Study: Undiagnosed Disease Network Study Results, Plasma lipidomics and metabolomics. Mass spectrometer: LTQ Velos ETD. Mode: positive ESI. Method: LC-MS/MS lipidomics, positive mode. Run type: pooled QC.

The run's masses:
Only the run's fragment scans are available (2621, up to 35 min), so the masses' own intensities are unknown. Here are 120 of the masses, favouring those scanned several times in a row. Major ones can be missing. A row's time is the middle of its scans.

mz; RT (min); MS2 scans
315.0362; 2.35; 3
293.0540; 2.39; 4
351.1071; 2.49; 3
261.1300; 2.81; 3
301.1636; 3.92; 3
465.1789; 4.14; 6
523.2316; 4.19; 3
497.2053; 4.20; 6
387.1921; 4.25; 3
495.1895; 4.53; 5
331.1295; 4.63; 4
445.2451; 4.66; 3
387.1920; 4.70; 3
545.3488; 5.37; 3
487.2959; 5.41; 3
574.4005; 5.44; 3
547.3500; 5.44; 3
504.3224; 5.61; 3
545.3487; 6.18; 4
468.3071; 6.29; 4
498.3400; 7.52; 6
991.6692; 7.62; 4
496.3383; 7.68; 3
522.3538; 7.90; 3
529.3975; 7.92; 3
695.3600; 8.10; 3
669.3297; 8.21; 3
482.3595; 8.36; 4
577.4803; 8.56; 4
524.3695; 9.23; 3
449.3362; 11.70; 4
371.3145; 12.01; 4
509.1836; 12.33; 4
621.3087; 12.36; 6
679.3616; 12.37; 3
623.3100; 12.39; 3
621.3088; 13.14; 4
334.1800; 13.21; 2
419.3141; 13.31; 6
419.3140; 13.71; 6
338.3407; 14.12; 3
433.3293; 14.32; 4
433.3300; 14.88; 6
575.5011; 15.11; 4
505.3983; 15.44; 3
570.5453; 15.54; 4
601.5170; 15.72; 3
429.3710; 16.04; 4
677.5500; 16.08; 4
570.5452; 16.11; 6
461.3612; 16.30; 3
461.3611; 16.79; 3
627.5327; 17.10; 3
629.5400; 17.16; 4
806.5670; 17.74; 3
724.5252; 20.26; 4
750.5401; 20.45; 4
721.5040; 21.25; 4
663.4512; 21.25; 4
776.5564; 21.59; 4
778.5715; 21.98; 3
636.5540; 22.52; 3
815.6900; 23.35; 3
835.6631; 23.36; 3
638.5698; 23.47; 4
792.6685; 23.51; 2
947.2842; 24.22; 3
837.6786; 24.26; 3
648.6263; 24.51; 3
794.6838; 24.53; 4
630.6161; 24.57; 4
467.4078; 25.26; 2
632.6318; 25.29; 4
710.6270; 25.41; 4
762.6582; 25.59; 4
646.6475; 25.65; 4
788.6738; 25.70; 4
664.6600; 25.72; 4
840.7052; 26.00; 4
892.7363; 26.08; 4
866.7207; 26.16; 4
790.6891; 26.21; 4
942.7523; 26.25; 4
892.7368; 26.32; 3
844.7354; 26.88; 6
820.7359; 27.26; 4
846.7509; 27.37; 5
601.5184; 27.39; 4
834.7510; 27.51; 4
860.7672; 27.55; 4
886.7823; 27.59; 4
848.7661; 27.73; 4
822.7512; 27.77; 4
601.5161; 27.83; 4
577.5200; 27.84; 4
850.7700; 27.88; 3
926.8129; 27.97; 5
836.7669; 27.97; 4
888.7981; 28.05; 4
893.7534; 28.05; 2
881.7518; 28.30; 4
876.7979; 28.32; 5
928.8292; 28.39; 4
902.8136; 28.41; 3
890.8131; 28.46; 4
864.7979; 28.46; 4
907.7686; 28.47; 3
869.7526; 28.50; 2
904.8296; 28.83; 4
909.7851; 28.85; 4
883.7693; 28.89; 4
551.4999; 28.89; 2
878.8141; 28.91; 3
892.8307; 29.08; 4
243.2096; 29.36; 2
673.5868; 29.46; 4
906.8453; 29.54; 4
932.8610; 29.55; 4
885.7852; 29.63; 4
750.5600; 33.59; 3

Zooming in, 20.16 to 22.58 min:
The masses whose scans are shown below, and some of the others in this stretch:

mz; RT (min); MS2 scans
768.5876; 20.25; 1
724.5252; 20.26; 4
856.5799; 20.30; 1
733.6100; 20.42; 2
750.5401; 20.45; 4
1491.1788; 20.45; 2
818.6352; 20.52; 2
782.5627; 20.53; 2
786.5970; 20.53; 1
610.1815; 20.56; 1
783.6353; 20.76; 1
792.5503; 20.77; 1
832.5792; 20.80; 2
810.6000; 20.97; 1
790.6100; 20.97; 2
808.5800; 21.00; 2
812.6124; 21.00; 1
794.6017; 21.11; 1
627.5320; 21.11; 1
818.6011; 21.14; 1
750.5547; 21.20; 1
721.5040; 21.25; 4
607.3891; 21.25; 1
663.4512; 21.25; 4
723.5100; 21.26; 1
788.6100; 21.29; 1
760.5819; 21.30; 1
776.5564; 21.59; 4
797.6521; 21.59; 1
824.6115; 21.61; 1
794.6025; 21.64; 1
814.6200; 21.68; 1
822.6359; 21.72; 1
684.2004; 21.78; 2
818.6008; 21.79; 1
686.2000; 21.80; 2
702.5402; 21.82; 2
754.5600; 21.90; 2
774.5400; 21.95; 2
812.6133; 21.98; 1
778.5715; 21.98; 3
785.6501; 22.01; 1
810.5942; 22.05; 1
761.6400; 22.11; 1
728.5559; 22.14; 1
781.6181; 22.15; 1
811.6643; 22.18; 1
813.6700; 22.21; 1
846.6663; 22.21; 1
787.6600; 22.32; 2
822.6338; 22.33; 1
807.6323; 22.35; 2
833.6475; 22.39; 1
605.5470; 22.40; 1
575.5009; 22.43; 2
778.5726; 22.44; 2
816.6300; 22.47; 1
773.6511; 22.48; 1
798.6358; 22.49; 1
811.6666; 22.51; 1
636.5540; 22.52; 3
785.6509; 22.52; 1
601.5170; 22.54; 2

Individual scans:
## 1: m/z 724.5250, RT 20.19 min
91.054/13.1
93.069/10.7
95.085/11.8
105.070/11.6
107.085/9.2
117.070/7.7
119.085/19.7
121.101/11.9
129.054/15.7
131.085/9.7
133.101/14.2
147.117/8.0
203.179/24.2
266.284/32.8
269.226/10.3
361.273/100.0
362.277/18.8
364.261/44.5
The ion is C41H75NO7P+. Class: Glycerophospholipids.
Peak formulas, by exact mass:
m/z 364.261 C18H39NO4P+
m/z 361.273 C23H37O3+
m/z 269.226 C20H29+
m/z 266.284 C18H36N+
m/z 203.179 C15H23+
m/z 147.117 C11H15+
m/z 133.101 C10H13+
m/z 131.085 C10H11+
m/z 129.054 C6H9O3+
m/z 121.101 C9H13+
m/z 119.085 C9H11+
m/z 117.070 C9H9+
m/z 107.085 C8H11+
m/z 105.070 C8H9+
m/z 95.085 C7H11+
m/z 93.069 C7H9+
m/z 91.054 C7H7+

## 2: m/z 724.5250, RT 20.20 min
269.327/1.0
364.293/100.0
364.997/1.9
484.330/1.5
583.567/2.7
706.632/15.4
Ion formula probably C41H75NO7P+. A better scan would help confirm this. Some main peaks are unassigned, so the spectrum may be mixed.

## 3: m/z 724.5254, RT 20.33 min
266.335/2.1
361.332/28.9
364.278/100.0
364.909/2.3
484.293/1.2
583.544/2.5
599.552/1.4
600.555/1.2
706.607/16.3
Ion formula probably C41H75NO7P+. A better scan would help confirm this.

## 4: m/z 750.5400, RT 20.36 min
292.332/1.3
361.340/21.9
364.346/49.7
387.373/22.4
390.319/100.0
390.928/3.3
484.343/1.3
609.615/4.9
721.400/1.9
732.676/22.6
Ion formula probably C43H77NO7P+. A better scan would help confirm this.

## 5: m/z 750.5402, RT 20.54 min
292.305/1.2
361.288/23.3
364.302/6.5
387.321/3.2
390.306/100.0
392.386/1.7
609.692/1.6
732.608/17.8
Ion formula probably C43H77NO7P+. A better scan would help confirm this.

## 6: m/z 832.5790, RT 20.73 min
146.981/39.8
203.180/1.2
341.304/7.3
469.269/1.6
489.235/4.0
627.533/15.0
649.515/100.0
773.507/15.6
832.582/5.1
A weak lead: PC 38:4, C46H84NO8P, [M+Na]+.
Peak formulas, by exact mass:
m/z 832.582 C46H84NNaO8P+ (precursor)
m/z 773.507 C43H75NaO8P+
m/z 489.235 C25H39NaO6P+
m/z 341.304 C21H41O3+
m/z 146.981 C2H5NaO4P+

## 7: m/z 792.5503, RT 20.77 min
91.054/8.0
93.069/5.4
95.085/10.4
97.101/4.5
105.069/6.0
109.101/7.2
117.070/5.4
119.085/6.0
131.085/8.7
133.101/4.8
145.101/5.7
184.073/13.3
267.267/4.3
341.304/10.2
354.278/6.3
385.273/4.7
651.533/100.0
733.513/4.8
The ion is C45H79NO8P+.
Peak formulas, by exact mass:
m/z 733.513 C43H74O7P+
m/z 651.533 C43H71O4+
m/z 385.273 C25H37O3+
m/z 354.278 C24H36NO+
m/z 341.304 C21H41O3+
m/z 267.267 C18H35O+
m/z 184.073 C5H15NO4P+
m/z 145.101 C11H13+
m/z 133.101 C10H13+
m/z 131.085 C10H11+
m/z 119.085 C9H11+
m/z 117.070 C9H9+
m/z 109.101 C8H13+
m/z 105.069 C8H9+
m/z 97.101 C7H13+
m/z 95.085 C7H11+
m/z 93.069 C7H9+
m/z 91.054 C7H7+

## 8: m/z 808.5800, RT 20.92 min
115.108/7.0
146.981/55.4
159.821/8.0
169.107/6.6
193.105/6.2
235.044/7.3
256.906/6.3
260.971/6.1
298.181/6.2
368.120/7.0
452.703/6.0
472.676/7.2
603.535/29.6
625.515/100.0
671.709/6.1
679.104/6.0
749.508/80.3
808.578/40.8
Ion formula probably C44H84NNaO8P+.
Peak formulas, by exact mass:
m/z 808.578 C44H84NNaO8P+ (precursor)
m/z 749.508 C41H75NaO8P+
m/z 603.535 C39H71O4+
m/z 146.981 C2H5NaO4P+

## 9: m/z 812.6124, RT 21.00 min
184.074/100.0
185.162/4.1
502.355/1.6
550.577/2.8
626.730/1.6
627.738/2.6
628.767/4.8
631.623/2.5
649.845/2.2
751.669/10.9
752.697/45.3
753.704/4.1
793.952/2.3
Level 3: PC 38:3 | C46H86NO8P | [M+H]+.
Peak formulas, by exact mass:
m/z 184.074 C5H15NO4P+

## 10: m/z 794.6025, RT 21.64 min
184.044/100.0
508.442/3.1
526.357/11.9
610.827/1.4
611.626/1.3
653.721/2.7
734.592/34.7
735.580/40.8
The ion is C46H85NO7P+. A better scan would help confirm this.

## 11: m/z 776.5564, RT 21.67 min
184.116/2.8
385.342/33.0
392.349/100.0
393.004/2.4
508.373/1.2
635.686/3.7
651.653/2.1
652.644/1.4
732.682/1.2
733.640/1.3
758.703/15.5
Ion formula probably C45H79NO7P+.

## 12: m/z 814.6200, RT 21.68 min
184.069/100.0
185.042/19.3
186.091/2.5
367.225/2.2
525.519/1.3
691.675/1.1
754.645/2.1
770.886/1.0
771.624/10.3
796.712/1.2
Ion formula probably C46H87NO8P+. The selected precursor is its M+2 isotope peak.

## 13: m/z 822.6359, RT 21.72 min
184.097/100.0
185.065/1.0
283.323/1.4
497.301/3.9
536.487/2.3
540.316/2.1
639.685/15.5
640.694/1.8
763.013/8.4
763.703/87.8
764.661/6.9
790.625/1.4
Ion formula probably C48H89NO7P+. A better scan would help confirm this.

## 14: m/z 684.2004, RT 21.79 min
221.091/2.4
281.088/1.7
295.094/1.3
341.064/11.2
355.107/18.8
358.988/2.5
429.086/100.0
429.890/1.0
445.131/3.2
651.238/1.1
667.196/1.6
Reads as siloxane background ion. A better scan would help confirm this.

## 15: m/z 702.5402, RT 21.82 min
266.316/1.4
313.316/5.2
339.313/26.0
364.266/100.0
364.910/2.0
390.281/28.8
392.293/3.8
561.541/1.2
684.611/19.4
The ion is C39H77NO7P+. A better scan would help confirm this.

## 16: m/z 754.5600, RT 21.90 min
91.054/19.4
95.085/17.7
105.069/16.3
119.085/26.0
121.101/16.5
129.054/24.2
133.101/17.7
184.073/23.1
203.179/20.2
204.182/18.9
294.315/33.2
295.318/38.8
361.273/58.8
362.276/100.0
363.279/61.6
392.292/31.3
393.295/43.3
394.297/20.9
By mass alone: 133.101 C10H13+, 129.054 C6H9O3+, 121.101 C9H13+, 119.085 C9H11+, 105.069 C8H9+, 95.085 C7H11+, 91.054 C7H7+.

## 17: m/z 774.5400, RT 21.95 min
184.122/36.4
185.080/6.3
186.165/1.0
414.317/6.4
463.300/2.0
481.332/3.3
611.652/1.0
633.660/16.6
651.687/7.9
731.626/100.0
Ion formula probably C45H77NO7P+. A better scan would help confirm this. Some main peaks are unassigned, so the spectrum may be mixed.

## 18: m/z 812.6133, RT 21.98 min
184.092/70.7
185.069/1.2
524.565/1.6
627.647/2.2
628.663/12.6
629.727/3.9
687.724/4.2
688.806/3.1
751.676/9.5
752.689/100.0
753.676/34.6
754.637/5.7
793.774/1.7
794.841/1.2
The ion is C46H87NO8P+. A better scan would help confirm this. Some main peaks are unassigned, so the spectrum may be mixed.

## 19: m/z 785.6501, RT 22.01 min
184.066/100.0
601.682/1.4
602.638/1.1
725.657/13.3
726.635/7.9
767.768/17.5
Ion formula probably C45H90N2O6P+.

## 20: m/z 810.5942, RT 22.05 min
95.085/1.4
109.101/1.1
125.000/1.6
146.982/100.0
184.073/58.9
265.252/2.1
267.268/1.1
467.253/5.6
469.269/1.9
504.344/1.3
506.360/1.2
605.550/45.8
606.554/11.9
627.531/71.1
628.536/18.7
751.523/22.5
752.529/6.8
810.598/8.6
The ion is C44H86NNaO8P+. A better scan would help confirm this.
Peak formulas, by exact mass:
m/z 810.598 C44H86NNaO8P+ (precursor)
m/z 751.523 C41H77NaO8P+
m/z 605.550 C39H73O4+
m/z 467.253 C23H41NaO6P+
m/z 146.982 C2H5NaO4P+

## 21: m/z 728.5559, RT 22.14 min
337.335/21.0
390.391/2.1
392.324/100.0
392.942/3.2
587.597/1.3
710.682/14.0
Ion formula probably C41H79NO7P+.

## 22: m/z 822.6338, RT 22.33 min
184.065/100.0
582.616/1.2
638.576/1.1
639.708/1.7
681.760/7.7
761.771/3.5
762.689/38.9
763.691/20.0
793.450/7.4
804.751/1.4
The ion is C48H89NO7P+. A better scan would help confirm this.

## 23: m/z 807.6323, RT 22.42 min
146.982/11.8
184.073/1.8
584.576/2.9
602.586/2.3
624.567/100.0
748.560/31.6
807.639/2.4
A weak lead: SM 40:2;O2, C45H89N2O6P, [M+Na]+.
Peak formulas, by exact mass:
m/z 807.639 C45H89N2NaO6P+ (precursor)
m/z 748.560 C42H80NNaO6P+
m/z 146.982 C2H5NaO4P+

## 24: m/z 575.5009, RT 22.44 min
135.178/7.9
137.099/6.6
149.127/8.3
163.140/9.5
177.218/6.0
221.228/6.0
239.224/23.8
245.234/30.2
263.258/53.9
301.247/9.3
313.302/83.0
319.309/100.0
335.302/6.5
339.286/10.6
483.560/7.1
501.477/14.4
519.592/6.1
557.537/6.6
The ion is C37H67O4+. A better scan would help confirm this.

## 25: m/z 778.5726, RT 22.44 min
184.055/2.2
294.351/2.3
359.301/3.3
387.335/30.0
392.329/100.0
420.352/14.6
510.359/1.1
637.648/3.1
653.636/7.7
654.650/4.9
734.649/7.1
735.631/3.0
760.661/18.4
The ion is C45H81NO7P+. A better scan would help confirm this.

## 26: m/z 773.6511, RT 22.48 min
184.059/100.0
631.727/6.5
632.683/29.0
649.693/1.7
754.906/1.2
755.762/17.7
Ion formula probably C44H90N2O6P+.

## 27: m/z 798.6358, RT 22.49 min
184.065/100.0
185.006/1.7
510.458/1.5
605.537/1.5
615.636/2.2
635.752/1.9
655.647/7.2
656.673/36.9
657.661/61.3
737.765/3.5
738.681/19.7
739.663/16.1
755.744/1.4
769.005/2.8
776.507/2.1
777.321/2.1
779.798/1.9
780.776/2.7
Ion formula probably C46H89NO7P+. A better scan would help confirm this.

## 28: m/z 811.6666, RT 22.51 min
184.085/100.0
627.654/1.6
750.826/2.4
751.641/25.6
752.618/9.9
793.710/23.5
Probably SM 42:3;O2, C47H91N2O6P, as [M+H]+. A better scan would help confirm this.

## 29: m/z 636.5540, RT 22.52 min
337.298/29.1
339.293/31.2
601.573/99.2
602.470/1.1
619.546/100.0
Reads as inorganic or metal-containing ion.

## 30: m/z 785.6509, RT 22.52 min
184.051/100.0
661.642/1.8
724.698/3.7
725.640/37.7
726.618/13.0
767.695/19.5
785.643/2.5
Probably SM 40:2;O2, C45H89N2O6P, as [M+H]+.

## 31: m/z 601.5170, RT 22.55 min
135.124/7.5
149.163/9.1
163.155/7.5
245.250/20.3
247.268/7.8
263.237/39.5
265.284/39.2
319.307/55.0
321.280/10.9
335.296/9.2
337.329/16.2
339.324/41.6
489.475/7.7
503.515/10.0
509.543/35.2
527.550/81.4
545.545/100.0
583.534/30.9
Ion formula probably C39H69O4+.

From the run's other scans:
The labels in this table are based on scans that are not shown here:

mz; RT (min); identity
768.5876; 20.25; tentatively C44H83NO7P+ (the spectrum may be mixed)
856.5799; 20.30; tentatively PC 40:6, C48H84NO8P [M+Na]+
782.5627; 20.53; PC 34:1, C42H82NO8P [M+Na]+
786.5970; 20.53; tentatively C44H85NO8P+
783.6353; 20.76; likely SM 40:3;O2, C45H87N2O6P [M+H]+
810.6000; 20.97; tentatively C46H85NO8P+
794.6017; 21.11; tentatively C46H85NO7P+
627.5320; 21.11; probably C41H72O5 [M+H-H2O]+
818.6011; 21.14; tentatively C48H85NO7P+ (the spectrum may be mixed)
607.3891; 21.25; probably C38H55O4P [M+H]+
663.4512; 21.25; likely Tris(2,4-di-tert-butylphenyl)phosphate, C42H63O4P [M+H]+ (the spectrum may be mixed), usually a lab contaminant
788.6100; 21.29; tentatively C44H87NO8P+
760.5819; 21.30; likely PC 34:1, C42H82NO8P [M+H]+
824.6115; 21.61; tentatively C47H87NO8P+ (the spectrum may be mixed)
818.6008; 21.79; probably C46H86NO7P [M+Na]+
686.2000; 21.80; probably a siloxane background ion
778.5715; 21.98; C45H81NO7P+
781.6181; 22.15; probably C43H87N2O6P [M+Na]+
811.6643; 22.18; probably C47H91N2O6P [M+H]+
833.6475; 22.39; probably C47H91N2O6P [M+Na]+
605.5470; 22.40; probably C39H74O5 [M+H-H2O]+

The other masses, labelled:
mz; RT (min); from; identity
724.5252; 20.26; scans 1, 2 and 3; C41H75NO7P+
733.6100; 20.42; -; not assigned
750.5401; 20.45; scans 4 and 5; tentatively C43H77NO7P+
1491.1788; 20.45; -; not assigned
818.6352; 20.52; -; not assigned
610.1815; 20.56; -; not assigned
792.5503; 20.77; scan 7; C45H79NO8P+
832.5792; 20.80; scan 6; tentatively PC 38:4, C46H84NO8P [M+Na]+
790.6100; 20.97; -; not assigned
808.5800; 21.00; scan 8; tentatively C44H84NNaO8P+
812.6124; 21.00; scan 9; PC 38:3, C46H86NO8P [M+H]+
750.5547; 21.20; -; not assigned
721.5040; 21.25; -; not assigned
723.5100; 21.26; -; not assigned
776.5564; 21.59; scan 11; tentatively C45H79NO7P+
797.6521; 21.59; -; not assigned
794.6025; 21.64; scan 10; probably C46H85NO7P+
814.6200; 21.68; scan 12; perhaps an isotope peak of C46H87NO8P+
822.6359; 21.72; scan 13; tentatively C48H89NO7P+
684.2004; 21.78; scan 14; probably a siloxane background ion
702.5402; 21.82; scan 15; probably C39H77NO7P+
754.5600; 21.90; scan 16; not assigned
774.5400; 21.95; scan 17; tentatively C45H77NO7P+ (the spectrum may be mixed)
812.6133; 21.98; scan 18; probably C46H87NO8P+ (the spectrum may be mixed)
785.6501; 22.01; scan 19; tentatively C45H90N2O6P+
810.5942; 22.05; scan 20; probably C44H86NNaO8P+
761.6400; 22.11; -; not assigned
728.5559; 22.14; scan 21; tentatively C41H79NO7P+
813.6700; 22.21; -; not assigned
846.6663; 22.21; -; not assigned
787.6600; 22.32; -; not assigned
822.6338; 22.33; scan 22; probably C48H89NO7P+
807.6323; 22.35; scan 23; tentatively SM 40:2;O2, C45H89N2O6P [M+Na]+
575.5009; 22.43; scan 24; probably C37H67O4+
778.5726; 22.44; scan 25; probably C45H81NO7P+
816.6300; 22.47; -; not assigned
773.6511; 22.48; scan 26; tentatively C44H90N2O6P+
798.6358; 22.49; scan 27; tentatively C46H89NO7P+
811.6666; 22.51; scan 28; likely SM 42:3;O2, C47H91N2O6P [M+H]+
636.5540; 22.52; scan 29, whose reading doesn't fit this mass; not assigned
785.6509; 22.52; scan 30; likely SM 40:2;O2, C45H89N2O6P [M+H]+
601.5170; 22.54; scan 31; tentatively C39H69O4+